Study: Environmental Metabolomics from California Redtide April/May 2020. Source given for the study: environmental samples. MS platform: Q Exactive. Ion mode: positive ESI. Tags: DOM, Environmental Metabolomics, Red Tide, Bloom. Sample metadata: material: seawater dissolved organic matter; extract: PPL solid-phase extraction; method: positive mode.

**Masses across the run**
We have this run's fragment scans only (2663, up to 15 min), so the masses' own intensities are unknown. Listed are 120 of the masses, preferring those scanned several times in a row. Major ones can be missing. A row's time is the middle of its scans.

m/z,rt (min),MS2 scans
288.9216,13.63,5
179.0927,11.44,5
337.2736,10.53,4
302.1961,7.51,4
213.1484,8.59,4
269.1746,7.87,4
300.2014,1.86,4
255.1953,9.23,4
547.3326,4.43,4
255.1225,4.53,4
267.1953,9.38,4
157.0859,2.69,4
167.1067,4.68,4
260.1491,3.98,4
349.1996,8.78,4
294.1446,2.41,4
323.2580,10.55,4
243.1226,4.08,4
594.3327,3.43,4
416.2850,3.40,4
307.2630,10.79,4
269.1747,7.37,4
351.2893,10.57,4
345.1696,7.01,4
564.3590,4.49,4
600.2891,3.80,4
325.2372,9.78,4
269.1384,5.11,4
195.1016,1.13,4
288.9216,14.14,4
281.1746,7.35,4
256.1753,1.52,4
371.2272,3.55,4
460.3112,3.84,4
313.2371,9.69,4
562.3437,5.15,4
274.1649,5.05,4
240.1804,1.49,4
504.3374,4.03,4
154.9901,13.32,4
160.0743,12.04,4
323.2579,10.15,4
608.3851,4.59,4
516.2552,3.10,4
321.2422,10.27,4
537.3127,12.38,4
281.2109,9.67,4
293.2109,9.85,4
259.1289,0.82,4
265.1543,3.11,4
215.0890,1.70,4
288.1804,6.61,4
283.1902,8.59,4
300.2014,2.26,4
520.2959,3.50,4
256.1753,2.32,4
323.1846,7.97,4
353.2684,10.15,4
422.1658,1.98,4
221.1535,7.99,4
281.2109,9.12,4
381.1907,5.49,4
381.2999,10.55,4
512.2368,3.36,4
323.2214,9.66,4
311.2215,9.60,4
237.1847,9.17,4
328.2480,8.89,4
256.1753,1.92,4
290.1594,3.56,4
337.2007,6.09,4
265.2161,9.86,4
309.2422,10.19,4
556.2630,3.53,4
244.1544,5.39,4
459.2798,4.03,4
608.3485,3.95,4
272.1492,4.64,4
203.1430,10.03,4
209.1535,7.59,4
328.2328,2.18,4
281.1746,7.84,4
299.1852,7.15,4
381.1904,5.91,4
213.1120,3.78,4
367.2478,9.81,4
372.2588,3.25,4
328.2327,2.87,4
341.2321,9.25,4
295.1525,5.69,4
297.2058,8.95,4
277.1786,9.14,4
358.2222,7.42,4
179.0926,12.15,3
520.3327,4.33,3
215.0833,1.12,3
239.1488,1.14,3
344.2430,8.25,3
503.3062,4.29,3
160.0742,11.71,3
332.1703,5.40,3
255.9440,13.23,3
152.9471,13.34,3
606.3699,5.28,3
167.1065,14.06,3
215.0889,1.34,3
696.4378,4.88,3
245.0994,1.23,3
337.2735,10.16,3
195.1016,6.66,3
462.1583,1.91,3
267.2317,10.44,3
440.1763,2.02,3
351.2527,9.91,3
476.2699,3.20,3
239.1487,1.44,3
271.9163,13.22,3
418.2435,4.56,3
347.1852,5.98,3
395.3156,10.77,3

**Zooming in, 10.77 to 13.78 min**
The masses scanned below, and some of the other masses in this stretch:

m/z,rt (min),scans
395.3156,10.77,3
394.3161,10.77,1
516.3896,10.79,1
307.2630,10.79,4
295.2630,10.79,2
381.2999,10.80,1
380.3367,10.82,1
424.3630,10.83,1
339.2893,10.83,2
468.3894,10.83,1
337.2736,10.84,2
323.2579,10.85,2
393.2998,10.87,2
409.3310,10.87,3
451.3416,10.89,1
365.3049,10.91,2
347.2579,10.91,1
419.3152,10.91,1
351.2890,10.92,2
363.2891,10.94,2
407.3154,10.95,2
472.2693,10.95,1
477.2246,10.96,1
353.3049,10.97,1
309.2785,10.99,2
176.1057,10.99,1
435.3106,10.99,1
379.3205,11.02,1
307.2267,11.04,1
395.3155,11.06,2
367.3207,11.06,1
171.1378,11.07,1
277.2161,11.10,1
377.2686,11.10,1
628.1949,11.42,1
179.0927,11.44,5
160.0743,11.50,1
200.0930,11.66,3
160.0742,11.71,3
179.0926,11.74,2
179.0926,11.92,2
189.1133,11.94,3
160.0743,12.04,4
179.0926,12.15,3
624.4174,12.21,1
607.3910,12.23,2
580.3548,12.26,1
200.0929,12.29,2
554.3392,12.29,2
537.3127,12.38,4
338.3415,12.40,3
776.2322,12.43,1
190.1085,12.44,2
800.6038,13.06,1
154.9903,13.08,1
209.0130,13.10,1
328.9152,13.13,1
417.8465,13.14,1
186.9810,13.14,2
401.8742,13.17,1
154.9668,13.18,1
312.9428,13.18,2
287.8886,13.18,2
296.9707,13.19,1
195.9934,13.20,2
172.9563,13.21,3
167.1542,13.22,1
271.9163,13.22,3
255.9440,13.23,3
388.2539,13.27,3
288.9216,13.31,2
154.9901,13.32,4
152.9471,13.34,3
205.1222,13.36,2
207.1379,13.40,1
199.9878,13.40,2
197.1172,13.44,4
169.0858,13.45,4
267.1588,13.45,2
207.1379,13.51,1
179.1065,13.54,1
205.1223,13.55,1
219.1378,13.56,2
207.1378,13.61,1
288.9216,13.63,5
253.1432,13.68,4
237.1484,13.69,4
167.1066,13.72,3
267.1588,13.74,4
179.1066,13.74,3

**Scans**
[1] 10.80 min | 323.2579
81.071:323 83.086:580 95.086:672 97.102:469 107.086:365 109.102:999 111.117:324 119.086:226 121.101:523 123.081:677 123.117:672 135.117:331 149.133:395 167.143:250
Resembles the [M+H]+ spectrum of FA 18:2 (m/z 281.2475); the precursor differs by +C2H2O. Ion C20H35O3+, neutral C20H34O3. The formula is firmer than the structure.
Annotated peaks: 81.071 = C6H9+ | 83.086 = C6H11+ | 95.086 = C7H11+ | 97.102 = C7H13+ | 107.086 = C8H11+ | 109.102 = C8H13+ | 111.117 = C8H15+ | 119.086 = C9H11+ | 123.117 = C9H15+ | 149.133 = C11H17+ (C9H18O3 lost) | 167.143 = C11H19O+ (C9H16O2 lost)

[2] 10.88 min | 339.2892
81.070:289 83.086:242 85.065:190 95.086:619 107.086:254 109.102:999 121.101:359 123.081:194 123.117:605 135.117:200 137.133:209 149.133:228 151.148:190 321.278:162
The ion is C21H39O3+. (p = 0.99).
Annotated peaks: 81.070 = C6H9+ | 83.086 = C6H11+ | 85.065 = C5H9O+ | 95.086 = C7H11+ | 107.086 = C8H11+ | 109.102 = C8H13+ | 123.117 = C9H15+ | 137.133 = C10H17+ | 149.133 = C11H17+ (C10H22O3 lost) | 151.148 = C11H19+ (C10H20O3 lost)

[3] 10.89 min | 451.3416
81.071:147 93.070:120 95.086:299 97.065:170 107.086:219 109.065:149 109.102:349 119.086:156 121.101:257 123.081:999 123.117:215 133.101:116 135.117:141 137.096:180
The ion is C27H47O5+. (p = 0.91).
Annotated peaks: 81.071 = C6H9+ | 93.070 = C7H9+ | 95.086 = C7H11+ | 97.065 = C6H9O+ | 107.086 = C8H11+ | 109.065 = C7H9O+ | 109.102 = C8H13+ | 119.086 = C9H11+ | 123.117 = C9H15+

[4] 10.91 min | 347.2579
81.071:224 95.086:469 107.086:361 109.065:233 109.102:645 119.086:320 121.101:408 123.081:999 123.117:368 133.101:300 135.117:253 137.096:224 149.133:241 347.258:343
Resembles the [M+H]+ spectrum of FA 18:4 (m/z 277.2162); the precursor differs by +C4H6O. That gives C22H34O3 ([M+H]+). The formula is firmer than the structure.
Annotated peaks: 81.071 = C6H9+ | 95.086 = C7H11+ | 107.086 = C8H11+ | 109.065 = C7H9O+ | 109.102 = C8H13+ | 119.086 = C9H11+ | 123.117 = C9H15+ | 149.133 = C11H17+ (C11H18O3 lost) | 347.258 = C22H35O3+ (precursor)

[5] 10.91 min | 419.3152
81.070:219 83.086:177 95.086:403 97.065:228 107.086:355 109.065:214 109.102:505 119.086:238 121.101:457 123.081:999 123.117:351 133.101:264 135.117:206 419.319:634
The ion is C26H43O4+. (p = 1.00).
Annotated peaks: 81.070 = C6H9+ | 83.086 = C6H11+ | 95.086 = C7H11+ | 97.065 = C6H9O+ | 107.086 = C8H11+ | 109.065 = C7H9O+ | 109.102 = C8H13+ | 119.086 = C9H11+ | 123.117 = C9H15+ | 419.319 = C26H43O4+ (precursor)

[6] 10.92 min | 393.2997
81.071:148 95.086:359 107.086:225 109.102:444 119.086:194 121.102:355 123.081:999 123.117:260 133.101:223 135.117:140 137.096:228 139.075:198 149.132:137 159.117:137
The ion is C24H41O4+. (p = 0.99).
Annotated peaks: 81.071 = C6H9+ | 95.086 = C7H11+ | 107.086 = C8H11+ | 109.102 = C8H13+ | 119.086 = C9H11+ | 123.117 = C9H15+ | 139.075 = C8H11O2+ | 149.132 = C11H17+ | 159.117 = C12H15+

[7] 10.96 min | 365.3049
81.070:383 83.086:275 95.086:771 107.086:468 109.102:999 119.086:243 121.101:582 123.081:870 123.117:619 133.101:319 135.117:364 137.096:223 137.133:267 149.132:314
Level 3: related to FA 20:3, with +C3H6O (+58.0419 Da). That gives C23H40O3 ([M+H]+). The scaffold is a hypothesis.
Annotated peaks: 81.070 = C6H9+ | 83.086 = C6H11+ | 95.086 = C7H11+ | 107.086 = C8H11+ | 109.102 = C8H13+ | 119.086 = C9H11+ | 123.117 = C9H15+ | 137.133 = C10H17+ | 149.132 = C11H17+

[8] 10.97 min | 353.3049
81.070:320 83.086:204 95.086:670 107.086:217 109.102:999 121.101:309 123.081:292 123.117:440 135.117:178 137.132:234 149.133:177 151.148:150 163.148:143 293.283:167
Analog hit: FA 20:2 | [M+H]+ | delta +44.0262 | +C2H4O. Likely C22H40O3, observed as [M+H]+. Treat the relationship as a lead only.
Annotated peaks: 81.070 = C6H9+ | 83.086 = C6H11+ | 95.086 = C7H11+ | 107.086 = C8H11+ | 109.102 = C8H13+ | 123.117 = C9H15+ | 137.132 = C10H17+ | 149.133 = C11H17+ | 151.148 = C11H19+ | 163.148 = C12H19+ (C10H22O3 lost)

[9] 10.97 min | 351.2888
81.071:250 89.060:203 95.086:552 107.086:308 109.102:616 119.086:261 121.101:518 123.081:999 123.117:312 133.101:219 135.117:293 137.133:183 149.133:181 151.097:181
The ion is C22H39O3+. (p = 0.98).
Annotated peaks: 81.071 = C6H9+ | 95.086 = C7H11+ | 107.086 = C8H11+ | 109.102 = C8H13+ | 119.086 = C9H11+ | 123.117 = C9H15+ | 137.133 = C10H17+ | 149.133 = C11H17+

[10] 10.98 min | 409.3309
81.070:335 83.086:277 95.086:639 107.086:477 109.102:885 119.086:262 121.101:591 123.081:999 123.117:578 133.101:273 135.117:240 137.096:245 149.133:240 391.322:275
The ion is C25H45O4+. (p = 0.94).
Annotated peaks: 81.070 = C6H9+ | 83.086 = C6H11+ | 95.086 = C7H11+ | 107.086 = C8H11+ | 109.102 = C8H13+ | 119.086 = C9H11+ | 123.117 = C9H15+ | 149.133 = C11H17+ | 391.322 = C25H43O3+ (H2O lost)

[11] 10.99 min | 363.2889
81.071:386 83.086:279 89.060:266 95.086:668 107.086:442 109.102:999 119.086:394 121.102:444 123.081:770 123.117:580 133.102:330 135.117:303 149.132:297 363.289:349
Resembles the [M+H-H2O]+ spectrum of FA 20:2;O (m/z 307.2632); the precursor differs by +C3H4O. That gives C23H39O3+. The scaffold is a hypothesis.
Annotated peaks: 81.071 = C6H9+ | 83.086 = C6H11+ | 95.086 = C7H11+ | 107.086 = C8H11+ | 109.102 = C8H13+ | 119.086 = C9H11+ | 123.117 = C9H15+ | 149.132 = C11H17+ | 363.289 = C23H39O3+ (precursor)

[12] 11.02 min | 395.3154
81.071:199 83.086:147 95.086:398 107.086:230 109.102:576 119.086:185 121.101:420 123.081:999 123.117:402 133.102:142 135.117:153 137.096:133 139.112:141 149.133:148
The ion is C24H43O4+. (p = 0.98).
Annotated peaks: 81.071 = C6H9+ | 83.086 = C6H11+ | 95.086 = C7H11+ | 107.086 = C8H11+ | 109.102 = C8H13+ | 119.086 = C9H11+ | 123.117 = C9H15+ | 139.112 = C9H15O+ | 149.133 = C11H17+

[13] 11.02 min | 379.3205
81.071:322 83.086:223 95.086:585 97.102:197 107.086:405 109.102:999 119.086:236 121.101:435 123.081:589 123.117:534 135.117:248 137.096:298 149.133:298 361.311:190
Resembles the [M+H]+ spectrum of FA 20:2 (m/z 309.2788); the precursor differs by +C4H6O. Formula C24H42O3, [M+H]+. The scaffold is a hypothesis.
Annotated peaks: 81.071 = C6H9+ | 83.086 = C6H11+ | 95.086 = C7H11+ | 97.102 = C7H13+ | 107.086 = C8H11+ | 109.102 = C8H13+ | 119.086 = C9H11+ | 123.117 = C9H15+ | 149.133 = C11H17+ | 361.311 = C24H41O2+ (H2O lost)

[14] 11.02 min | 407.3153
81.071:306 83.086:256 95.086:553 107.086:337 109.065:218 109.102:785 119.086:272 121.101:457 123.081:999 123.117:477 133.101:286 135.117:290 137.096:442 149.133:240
The ion is C25H43O4+. (p = 1.00).
Annotated peaks: 81.071 = C6H9+ | 83.086 = C6H11+ | 95.086 = C7H11+ | 107.086 = C8H11+ | 109.065 = C7H9O+ | 109.102 = C8H13+ | 119.086 = C9H11+ | 123.117 = C9H15+ | 149.133 = C11H17+

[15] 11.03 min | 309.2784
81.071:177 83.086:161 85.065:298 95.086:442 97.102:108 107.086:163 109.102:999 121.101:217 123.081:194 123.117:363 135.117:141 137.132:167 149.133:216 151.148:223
Likely formula C20H36O2 ([M+H]+, ion C20H37O2+). (p = 0.96).
Annotated peaks: 81.071 = C6H9+ | 83.086 = C6H11+ | 85.065 = C5H9O+ | 95.086 = C7H11+ | 97.102 = C7H13+ | 107.086 = C8H11+ | 109.102 = C8H13+ | 123.117 = C9H15+ (C11H22O2 lost) | 137.132 = C10H17+ (C10H20O2 lost) | 149.133 = C11H17+ (C9H20O2 lost) | 151.148 = C11H19+ (C9H18O2 lost)

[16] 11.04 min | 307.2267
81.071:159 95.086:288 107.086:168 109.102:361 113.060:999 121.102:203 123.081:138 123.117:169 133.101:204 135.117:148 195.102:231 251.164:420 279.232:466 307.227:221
The ion is C19H31O3+. (p = 0.98).
Annotated peaks: 81.071 = C6H9+ | 95.086 = C7H11+ | 107.086 = C8H11+ | 109.102 = C8H13+ (C11H18O3 lost) | 113.060 = C6H9O2+ (C13H22O lost) | 123.117 = C9H15+ (C10H16O3 lost) | 195.102 = C11H15O3+ (C8H16 lost) | 251.164 = C15H23O3+ (C4H8 lost) | 279.232 = C18H31O2+ (CO lost) | 307.227 = C19H31O3+ (precursor)

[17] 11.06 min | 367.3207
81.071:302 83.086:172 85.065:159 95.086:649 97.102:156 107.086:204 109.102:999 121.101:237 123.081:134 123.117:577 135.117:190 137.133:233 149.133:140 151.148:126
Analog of FA 20:2; mass difference +58.0419, +C3H6O. Likely C23H42O3, observed as [M+H]+. The formula is firmer than the structure.
Annotated peaks: 81.071 = C6H9+ | 83.086 = C6H11+ | 85.065 = C5H9O+ | 95.086 = C7H11+ | 97.102 = C7H13+ | 107.086 = C8H11+ | 109.102 = C8H13+ | 123.117 = C9H15+ | 137.133 = C10H17+ | 149.133 = C11H17+ | 151.148 = C11H19+

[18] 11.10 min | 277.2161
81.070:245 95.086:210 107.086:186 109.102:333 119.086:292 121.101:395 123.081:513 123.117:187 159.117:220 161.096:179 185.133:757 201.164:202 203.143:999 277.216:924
The ion is C18H29O2+. (p = 1.00).
Annotated peaks: 81.070 = C6H9+ (C12H20O2 lost) | 95.086 = C7H11+ (C11H18O2 lost) | 107.086 = C8H11+ (C10H18O2 lost) | 109.102 = C8H13+ (C10H16O2 lost) | 119.086 = C9H11+ (C9H18O2 lost) | 123.117 = C9H15+ (C9H14O2 lost) | 159.117 = C12H15+ (C6H14O2 lost) | 161.096 = C11H13O+ (C7H16O lost) | 201.164 = C15H21+ (C3H8O2 lost) | 203.143 = C14H19O+ (C4H10O lost) | 277.216 = C18H29O2+ (precursor)

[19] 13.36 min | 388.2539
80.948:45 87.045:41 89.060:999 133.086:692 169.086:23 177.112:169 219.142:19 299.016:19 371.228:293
[M+NH4]+ of C16H34O9: Octaethylene glycol, OCCOCCOCCOCCOCCOCCOCCOCCO, or an isomer much like it. (p = 0.93). Likely class: Organooxygen compounds.
Annotated peaks: 87.045 = C4H7O2+ | 89.060 = C4H9O2+ | 177.112 = C8H17O4+ | 371.228 = C16H35O9+ (NH3 lost)
Candidates for C16H34O9 [M+NH4]+, with the chance of each: Octaethylene glycol, OCCOCCOCCOCCOCCOCCOCCOCCO 0.45 | other 0.55

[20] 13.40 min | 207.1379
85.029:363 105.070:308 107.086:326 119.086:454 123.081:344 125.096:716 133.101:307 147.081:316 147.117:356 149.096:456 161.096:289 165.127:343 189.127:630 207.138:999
The ion is C13H19O2+. (p = 1.00).
Annotated peaks: 85.029 = C4H5O2+ (C9H14 lost) | 105.070 = C8H9+ (C5H10O2 lost) | 107.086 = C8H11+ (C5H8O2 lost) | 119.086 = C9H11+ (C4H8O2 lost) | 125.096 = C8H13O+ (C5H6O lost) | 147.081 = C10H11O+ (C3H8O lost) | 147.117 = C11H15+ (C2H4O2 lost) | 161.096 = C11H13O+ (C2H6O lost) | 165.127 = C11H17O+ (C2H2O lost) | 189.127 = C13H17O+ (H2O lost) | 207.138 = C13H19O2+ (precursor)

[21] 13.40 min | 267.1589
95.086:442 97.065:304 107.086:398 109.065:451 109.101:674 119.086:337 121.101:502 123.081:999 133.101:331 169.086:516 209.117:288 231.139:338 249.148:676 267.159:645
The ion is C15H23O4+. (p = 1.00).
Annotated peaks: 95.086 = C7H11+ (C8H12O4 lost) | 97.065 = C6H9O+ (C9H14O3 lost) | 107.086 = C8H11+ (C7H12O4 lost) | 109.065 = C7H9O+ (C8H14O3 lost) | 109.101 = C8H13+ (C7H10O4 lost) | 119.086 = C9H11+ (C6H12O4 lost) | 169.086 = C9H13O3+ (C6H10O lost) | 209.117 = C12H17O3+ (C3H6O lost) | 231.139 = C15H19O2+ (2 H2O lost) | 249.148 = C15H21O3+ (H2O lost) | 267.159 = C15H23O4+ (precursor)

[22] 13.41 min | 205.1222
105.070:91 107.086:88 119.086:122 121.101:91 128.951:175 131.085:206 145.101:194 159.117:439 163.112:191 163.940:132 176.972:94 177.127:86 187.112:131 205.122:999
The ion is C13H17O2+. (p = 1.00).
Annotated peaks: 105.070 = C8H9+ (C5H8O2 lost) | 107.086 = C8H11+ (C5H6O2 lost) | 119.086 = C9H11+ (C4H6O2 lost) | 131.085 = C10H11+ (C3H6O2 lost) | 145.101 = C11H13+ (C2H4O2 lost) | 159.117 = C12H15+ (CH2O2 lost) | 163.112 = C11H15O+ (C2H2O lost) | 177.127 = C12H17O+ (CO lost) | 187.112 = C13H15O+ (H2O lost) | 205.122 = C13H17O2+ (precursor)

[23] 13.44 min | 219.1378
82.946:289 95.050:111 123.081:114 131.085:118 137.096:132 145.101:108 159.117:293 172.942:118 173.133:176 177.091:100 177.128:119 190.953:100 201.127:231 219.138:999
The ion is C14H19O2+. (p = 1.00).
Annotated peaks: 95.050 = C6H7O+ (C8H12O lost) | 131.085 = C10H11+ (C4H8O2 lost) | 145.101 = C11H13+ (C3H6O2 lost) | 159.117 = C12H15+ (C2H4O2 lost) | 173.133 = C13H17+ (CH2O2 lost) | 177.091 = C11H13O2+ (C3H6 lost) | 177.128 = C12H17O+ (C2H2O lost) | 201.127 = C14H17O+ (H2O lost) | 219.138 = C14H19O2+ (precursor)

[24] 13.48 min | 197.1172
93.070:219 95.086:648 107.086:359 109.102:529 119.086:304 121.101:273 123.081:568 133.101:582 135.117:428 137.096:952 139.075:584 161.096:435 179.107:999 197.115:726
C11H16O3, [M+H]+: Loliolide or an isomer (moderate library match). O=C1C=C2C(C)(C)CC(O)CC2(C)O1. (Benzofurans).
Annotated peaks: 93.070 = C7H9+ (C4H8O3 lost) | 95.086 = C7H11+ (C4H6O3 lost) | 107.086 = C8H11+ (C3H6O3 lost) | 109.102 = C8H13+ (C3H4O3 lost) | 119.086 = C9H11+ (C2H6O3 lost) | 161.096 = C11H13O+ (2 H2O lost) | 179.107 = C11H15O2+ (H2O lost)

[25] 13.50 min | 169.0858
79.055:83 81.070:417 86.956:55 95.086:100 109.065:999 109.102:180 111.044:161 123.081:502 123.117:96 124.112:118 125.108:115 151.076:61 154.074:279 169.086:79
The ion is C9H13O3+. (p = 1.00).
Annotated peaks: 79.055 = C6H7+ (C3H6O3 lost) | 81.070 = C6H9+ (C3H4O3 lost) | 95.086 = C7H11+ (C2H2O3 lost) | 109.065 = C7H9O+ (C2H4O2 lost) | 111.044 = C6H7O2+ (C3H6O lost) | 151.076 = C9H11O2+ (H2O lost) | 169.086 = C9H13O3+ (precursor)

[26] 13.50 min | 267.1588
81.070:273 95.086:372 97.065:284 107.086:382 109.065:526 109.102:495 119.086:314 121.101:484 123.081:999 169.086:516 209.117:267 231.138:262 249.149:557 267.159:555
The ion is C15H23O4+. (p = 1.00).
Annotated peaks: 81.070 = C6H9+ (C9H14O4 lost) | 95.086 = C7H11+ (C8H12O4 lost) | 97.065 = C6H9O+ (C9H14O3 lost) | 107.086 = C8H11+ (C7H12O4 lost) | 109.065 = C7H9O+ (C8H14O3 lost) | 109.102 = C8H13+ (C7H10O4 lost) | 119.086 = C9H11+ (C6H12O4 lost) | 169.086 = C9H13O3+ (C6H10O lost) | 209.117 = C12H17O3+ (C3H6O lost) | 231.138 = C15H19O2+ (2 H2O lost) | 249.149 = C15H21O3+ (H2O lost) | 267.159 = C15H23O4+ (precursor)

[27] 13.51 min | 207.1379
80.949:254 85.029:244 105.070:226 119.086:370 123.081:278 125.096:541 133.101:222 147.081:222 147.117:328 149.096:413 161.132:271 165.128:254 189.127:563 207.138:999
The ion is C13H19O2+. (p = 1.00).
Annotated peaks: 85.029 = C4H5O2+ (C9H14 lost) | 105.070 = C8H9+ (C5H10O2 lost) | 119.086 = C9H11+ (C4H8O2 lost) | 125.096 = C8H13O+ (C5H6O lost) | 147.081 = C10H11O+ (C3H8O lost) | 147.117 = C11H15+ (C2H4O2 lost) | 161.132 = C12H17+ (CH2O2 lost) | 165.128 = C11H17O+ (C2H2O lost) | 189.127 = C13H17O+ (H2O lost) | 207.138 = C13H19O2+ (precursor)

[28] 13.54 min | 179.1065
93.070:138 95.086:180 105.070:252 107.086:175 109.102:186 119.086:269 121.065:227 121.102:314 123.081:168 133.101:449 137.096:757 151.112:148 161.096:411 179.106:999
The ion is C11H15O2+. (p = 1.00). Likely class: Organooxygen compounds. May be an in-source fragment.
Annotated peaks: 93.070 = C7H9+ (C4H6O2 lost) | 95.086 = C7H11+ (C4H4O2 lost) | 105.070 = C8H9+ (C3H6O2 lost) | 107.086 = C8H11+ (C3H4O2 lost) | 109.102 = C8H13+ (C3H2O2 lost) | 119.086 = C9H11+ (C2H4O2 lost) | 121.065 = C8H9O+ (C3H6O lost) | 151.112 = C10H15O+ (CO lost) | 161.096 = C11H13O+ (H2O lost) | 179.106 = C11H15O2+ (precursor)

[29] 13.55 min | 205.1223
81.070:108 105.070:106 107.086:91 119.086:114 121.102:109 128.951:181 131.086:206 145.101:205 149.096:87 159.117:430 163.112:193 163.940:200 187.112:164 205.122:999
The ion is C13H17O2+. (p = 1.00).
Annotated peaks: 81.070 = C6H9+ (C7H8O2 lost) | 105.070 = C8H9+ (C5H8O2 lost) | 107.086 = C8H11+ (C5H6O2 lost) | 119.086 = C9H11+ (C4H6O2 lost) | 131.086 = C10H11+ (C3H6O2 lost) | 145.101 = C11H13+ (C2H4O2 lost) | 159.117 = C12H15+ (CH2O2 lost) | 163.112 = C11H15O+ (C2H2O lost) | 187.112 = C13H15O+ (H2O lost) | 205.122 = C13H17O2+ (precursor)

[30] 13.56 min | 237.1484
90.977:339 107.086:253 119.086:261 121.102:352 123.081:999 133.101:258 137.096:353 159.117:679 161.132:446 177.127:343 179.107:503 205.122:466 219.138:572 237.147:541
Level 3: related to the [M+H-H2O]+ ion of Walleminone, C=C1CC(O)C(O)C(C)C(=O)CC2C1CC2(C)C, with +O -CH2 (+1.9793 Da). That gives C14H21O3+. The formula is firmer than the structure.
Annotated peaks: 107.086 = C8H11+ (C6H10O3 lost) | 119.086 = C9H11+ (C5H10O3 lost) | 159.117 = C12H15+ (C2H6O3 lost) | 161.132 = C12H17+ (C2H4O3 lost) | 177.127 = C12H17O+ (C2H4O2 lost) | 179.107 = C11H15O2+ (C3H6O lost) | 219.138 = C14H19O2+ (H2O lost) | 237.147 = C14H21O3+ (precursor)

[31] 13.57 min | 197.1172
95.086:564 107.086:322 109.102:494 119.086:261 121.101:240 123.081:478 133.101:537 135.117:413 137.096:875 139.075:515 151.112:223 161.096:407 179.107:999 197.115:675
C11H16O3, [M+H]+: Loliolide or an isomer (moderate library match). C1(=O)C=C2C(C)(C)CC(O)CC2(C)O1.
Annotated peaks: 95.086 = C7H11+ (C4H6O3 lost) | 107.086 = C8H11+ (C3H6O3 lost) | 109.102 = C8H13+ (C3H4O3 lost) | 119.086 = C9H11+ (C2H6O3 lost) | 151.112 = C10H15O+ (CH2O2 lost) | 161.096 = C11H13O+ (2 H2O lost) | 179.107 = C11H15O2+ (H2O lost)

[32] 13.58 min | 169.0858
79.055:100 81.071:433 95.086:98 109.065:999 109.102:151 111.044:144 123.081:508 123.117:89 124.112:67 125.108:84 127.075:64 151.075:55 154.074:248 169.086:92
The ion is C9H13O3+. (p = 1.00).
Annotated peaks: 79.055 = C6H7+ (C3H6O3 lost) | 81.071 = C6H9+ (C3H4O3 lost) | 95.086 = C7H11+ (C2H2O3 lost) | 109.065 = C7H9O+ (C2H4O2 lost) | 111.044 = C6H7O2+ (C3H6O lost) | 127.075 = C7H11O2+ (C2H2O lost) | 151.075 = C9H11O2+ (H2O lost) | 169.086 = C9H13O3+ (precursor)

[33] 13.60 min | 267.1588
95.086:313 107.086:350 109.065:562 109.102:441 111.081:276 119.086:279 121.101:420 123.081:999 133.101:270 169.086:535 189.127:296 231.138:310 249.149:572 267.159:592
The ion is C15H23O4+. (p = 1.00).
Annotated peaks: 95.086 = C7H11+ (C8H12O4 lost) | 107.086 = C8H11+ (C7H12O4 lost) | 109.065 = C7H9O+ (C8H14O3 lost) | 109.102 = C8H13+ (C7H10O4 lost) | 111.081 = C7H11O+ (C8H12O3 lost) | 119.086 = C9H11+ (C6H12O4 lost) | 169.086 = C9H13O3+ (C6H10O lost) | 231.138 = C15H19O2+ (2 H2O lost) | 249.149 = C15H21O3+ (H2O lost) | 267.159 = C15H23O4+ (precursor)

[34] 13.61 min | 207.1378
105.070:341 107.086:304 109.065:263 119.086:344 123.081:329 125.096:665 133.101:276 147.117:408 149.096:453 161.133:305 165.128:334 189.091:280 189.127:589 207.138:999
The ion is C13H19O2+. (p = 1.00).
Annotated peaks: 105.070 = C8H9+ (C5H10O2 lost) | 107.086 = C8H11+ (C5H8O2 lost) | 109.065 = C7H9O+ (C6H10O lost) | 119.086 = C9H11+ (C4H8O2 lost) | 125.096 = C8H13O+ (C5H6O lost) | 147.117 = C11H15+ (C2H4O2 lost) | 161.133 = C12H17+ (CH2O2 lost) | 165.128 = C11H17O+ (C2H2O lost) | 189.127 = C13H17O+ (H2O lost) | 207.138 = C13H19O2+ (precursor)

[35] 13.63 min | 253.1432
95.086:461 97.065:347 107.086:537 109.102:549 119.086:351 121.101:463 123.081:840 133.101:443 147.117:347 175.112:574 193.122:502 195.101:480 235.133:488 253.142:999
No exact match. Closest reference: artemisinin, CC1CCC2C(C)C(=O)OC3OC4(C)CCC1C32OO4 ([M+H-H2O]+ 265.1434), shifted by -12.0000 (-C). That gives C14H21O4+. The formula is firmer than the structure.
Annotated peaks: 95.086 = C7H11+ (C7H10O4 lost) | 97.065 = C6H9O+ (C8H12O3 lost) | 107.086 = C8H11+ (C6H10O4 lost) | 109.102 = C8H13+ (C6H8O4 lost) | 119.086 = C9H11+ (C5H10O4 lost) | 147.117 = C11H15+ (C3H6O4 lost) | 175.112 = C12H15O+ (C2H6O3 lost) | 193.122 = C12H17O2+ (C2H4O2 lost) | 195.101 = C11H15O3+ (C3H6O lost) | 253.142 = C14H21O4+ (precursor)

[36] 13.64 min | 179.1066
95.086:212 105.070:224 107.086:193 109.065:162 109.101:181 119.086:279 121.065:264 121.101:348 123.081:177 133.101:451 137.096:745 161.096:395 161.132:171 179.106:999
The ion is C11H15O2+. (p = 1.00). Likely class: Organooxygen compounds. May be an in-source fragment.
Annotated peaks: 95.086 = C7H11+ (C4H4O2 lost) | 105.070 = C8H9+ (C3H6O2 lost) | 107.086 = C8H11+ (C3H4O2 lost) | 109.065 = C7H9O+ (C4H6O lost) | 109.101 = C8H13+ (C3H2O2 lost) | 119.086 = C9H11+ (C2H4O2 lost) | 121.065 = C8H9O+ (C3H6O lost) | 161.096 = C11H13O+ (H2O lost) | 179.106 = C11H15O2+ (precursor)

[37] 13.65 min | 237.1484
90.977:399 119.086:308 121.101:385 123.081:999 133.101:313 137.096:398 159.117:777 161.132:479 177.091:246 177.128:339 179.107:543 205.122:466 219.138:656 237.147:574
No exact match. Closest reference: Walleminone, C=C1CC(O)C(O)C(C)C(=O)CC2C1CC2(C)C ([M+H-H2O]+ 235.1693), shifted by +1.9793 (+O -CH2). That gives C14H21O3+. The link is tentative.
Annotated peaks: 119.086 = C9H11+ (C5H10O3 lost) | 159.117 = C12H15+ (C2H6O3 lost) | 161.132 = C12H17+ (C2H4O3 lost) | 177.091 = C11H13O2+ (C3H8O lost) | 177.128 = C12H17O+ (C2H4O2 lost) | 179.107 = C11H15O2+ (C3H6O lost) | 219.138 = C14H19O2+ (H2O lost) | 237.147 = C14H21O3+ (precursor)

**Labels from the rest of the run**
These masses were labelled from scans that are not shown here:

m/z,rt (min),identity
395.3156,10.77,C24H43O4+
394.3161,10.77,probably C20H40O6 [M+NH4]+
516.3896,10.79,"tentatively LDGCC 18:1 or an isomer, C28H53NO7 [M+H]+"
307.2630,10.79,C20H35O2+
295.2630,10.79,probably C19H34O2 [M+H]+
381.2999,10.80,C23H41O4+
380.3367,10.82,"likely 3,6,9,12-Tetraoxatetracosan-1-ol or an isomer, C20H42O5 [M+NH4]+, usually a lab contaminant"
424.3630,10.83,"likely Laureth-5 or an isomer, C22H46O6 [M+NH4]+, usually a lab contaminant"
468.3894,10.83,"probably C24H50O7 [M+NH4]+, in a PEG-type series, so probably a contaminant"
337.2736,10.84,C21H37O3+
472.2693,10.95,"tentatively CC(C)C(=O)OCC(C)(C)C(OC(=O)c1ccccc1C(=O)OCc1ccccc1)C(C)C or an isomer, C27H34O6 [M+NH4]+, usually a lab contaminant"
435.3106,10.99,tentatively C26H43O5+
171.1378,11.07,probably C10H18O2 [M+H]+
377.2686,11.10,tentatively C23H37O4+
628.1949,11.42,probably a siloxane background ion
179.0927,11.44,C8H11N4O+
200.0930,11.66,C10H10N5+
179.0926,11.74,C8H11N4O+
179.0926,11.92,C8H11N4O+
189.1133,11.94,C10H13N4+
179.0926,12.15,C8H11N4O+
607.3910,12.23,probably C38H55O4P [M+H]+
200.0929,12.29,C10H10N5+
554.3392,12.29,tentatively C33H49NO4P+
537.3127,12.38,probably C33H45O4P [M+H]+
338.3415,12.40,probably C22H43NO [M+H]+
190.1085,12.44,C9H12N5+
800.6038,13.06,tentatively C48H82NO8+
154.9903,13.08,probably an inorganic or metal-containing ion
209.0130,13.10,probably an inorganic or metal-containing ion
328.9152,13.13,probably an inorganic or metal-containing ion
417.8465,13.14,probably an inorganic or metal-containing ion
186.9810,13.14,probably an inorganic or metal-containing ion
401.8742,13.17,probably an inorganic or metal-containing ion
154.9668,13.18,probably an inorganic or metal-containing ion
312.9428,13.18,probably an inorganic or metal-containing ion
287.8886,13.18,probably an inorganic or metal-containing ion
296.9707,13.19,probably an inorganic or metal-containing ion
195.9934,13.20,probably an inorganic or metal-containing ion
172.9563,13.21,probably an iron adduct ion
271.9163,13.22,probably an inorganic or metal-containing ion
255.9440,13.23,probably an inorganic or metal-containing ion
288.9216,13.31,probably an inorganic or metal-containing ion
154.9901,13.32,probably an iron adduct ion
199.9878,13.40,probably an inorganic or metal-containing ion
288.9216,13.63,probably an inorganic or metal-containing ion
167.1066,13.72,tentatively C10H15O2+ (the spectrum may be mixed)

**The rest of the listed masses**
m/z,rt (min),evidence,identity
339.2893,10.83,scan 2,C21H39O3+
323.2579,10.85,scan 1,probably C20H34O3 [M+H]+
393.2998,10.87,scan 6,C24H41O4+
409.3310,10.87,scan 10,C25H45O4+
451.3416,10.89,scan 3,C27H47O5+
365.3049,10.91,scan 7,probably C23H40O3 [M+H]+
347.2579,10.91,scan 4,probably C22H34O3 [M+H]+
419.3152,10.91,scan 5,C26H43O4+
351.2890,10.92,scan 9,C22H39O3+
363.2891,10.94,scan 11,C23H39O3+
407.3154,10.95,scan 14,C25H43O4+
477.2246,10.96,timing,"probably [M+Na]+ of the molecule that gives 472.2693 (C27H34O6), usually a lab contaminant"
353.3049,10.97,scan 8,probably C22H40O3 [M+H]+
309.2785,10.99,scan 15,probably C20H36O2 [M+H]+
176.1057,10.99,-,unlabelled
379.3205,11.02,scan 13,probably C24H42O3 [M+H]+
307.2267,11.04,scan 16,C19H31O3+
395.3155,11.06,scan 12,C24H43O4+
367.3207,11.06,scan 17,probably C23H42O3 [M+H]+
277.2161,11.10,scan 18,C18H29O2+
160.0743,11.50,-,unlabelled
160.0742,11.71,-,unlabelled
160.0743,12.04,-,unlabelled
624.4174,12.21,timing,probably [M+NH4]+ of the molecule that gives 607.3910 (C38H55O4P)
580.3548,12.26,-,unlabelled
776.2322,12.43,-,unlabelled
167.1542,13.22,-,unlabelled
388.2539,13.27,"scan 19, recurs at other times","Octaethylene glycol or an isomer, C16H34O9 [M+NH4]+, usually a lab contaminant (perhaps background, or a peak's tail)"
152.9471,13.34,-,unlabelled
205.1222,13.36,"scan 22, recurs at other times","C13H17O2+ (perhaps background, or a peak's tail)"
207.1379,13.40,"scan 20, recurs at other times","C13H19O2+ (perhaps background, or a peak's tail)"
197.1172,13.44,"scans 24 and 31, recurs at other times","tentatively Loliolide or an isomer, C11H16O3 [M+H]+ (perhaps background, or a peak's tail)"
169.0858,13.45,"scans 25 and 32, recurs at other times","C9H13O3+ (perhaps background, or a peak's tail)"
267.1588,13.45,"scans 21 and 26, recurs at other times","C15H23O4+ (perhaps background, or a peak's tail)"
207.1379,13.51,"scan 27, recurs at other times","C13H19O2+ (perhaps background, or a peak's tail)"
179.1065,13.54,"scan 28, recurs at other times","C11H15O2+ (perhaps background, or a peak's tail)"
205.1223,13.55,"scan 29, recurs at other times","C13H17O2+ (perhaps background, or a peak's tail)"
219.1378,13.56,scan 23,C14H19O2+
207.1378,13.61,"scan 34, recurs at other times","C13H19O2+ (perhaps background, or a peak's tail)"
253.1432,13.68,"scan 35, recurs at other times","C14H21O4+ (perhaps background, or a peak's tail)"
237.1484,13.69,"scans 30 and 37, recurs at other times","C14H21O3+ (perhaps background, or a peak's tail)"
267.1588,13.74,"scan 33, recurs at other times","C15H23O4+ (perhaps background, or a peak's tail)"
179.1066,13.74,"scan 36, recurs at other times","C11H15O2+ (perhaps background, or a peak's tail)"

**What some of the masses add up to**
- At 10.95 min, 2 masses probably come from one molecule, tentatively CC(C)C(=O)OCC(C)(C)C(OC(=O)c1ccccc1C(=O)OCc1ccccc1)C(C)C or an isomer (C27H34O6), usually a lab contaminant: 472.2693 [M+NH4]+ and 477.2246 [M+Na]+.
- At 12.23 min, 2 masses probably come from one molecule, C38H55O4P: 607.3910 [M+H]+ and 624.4174 [M+NH4]+.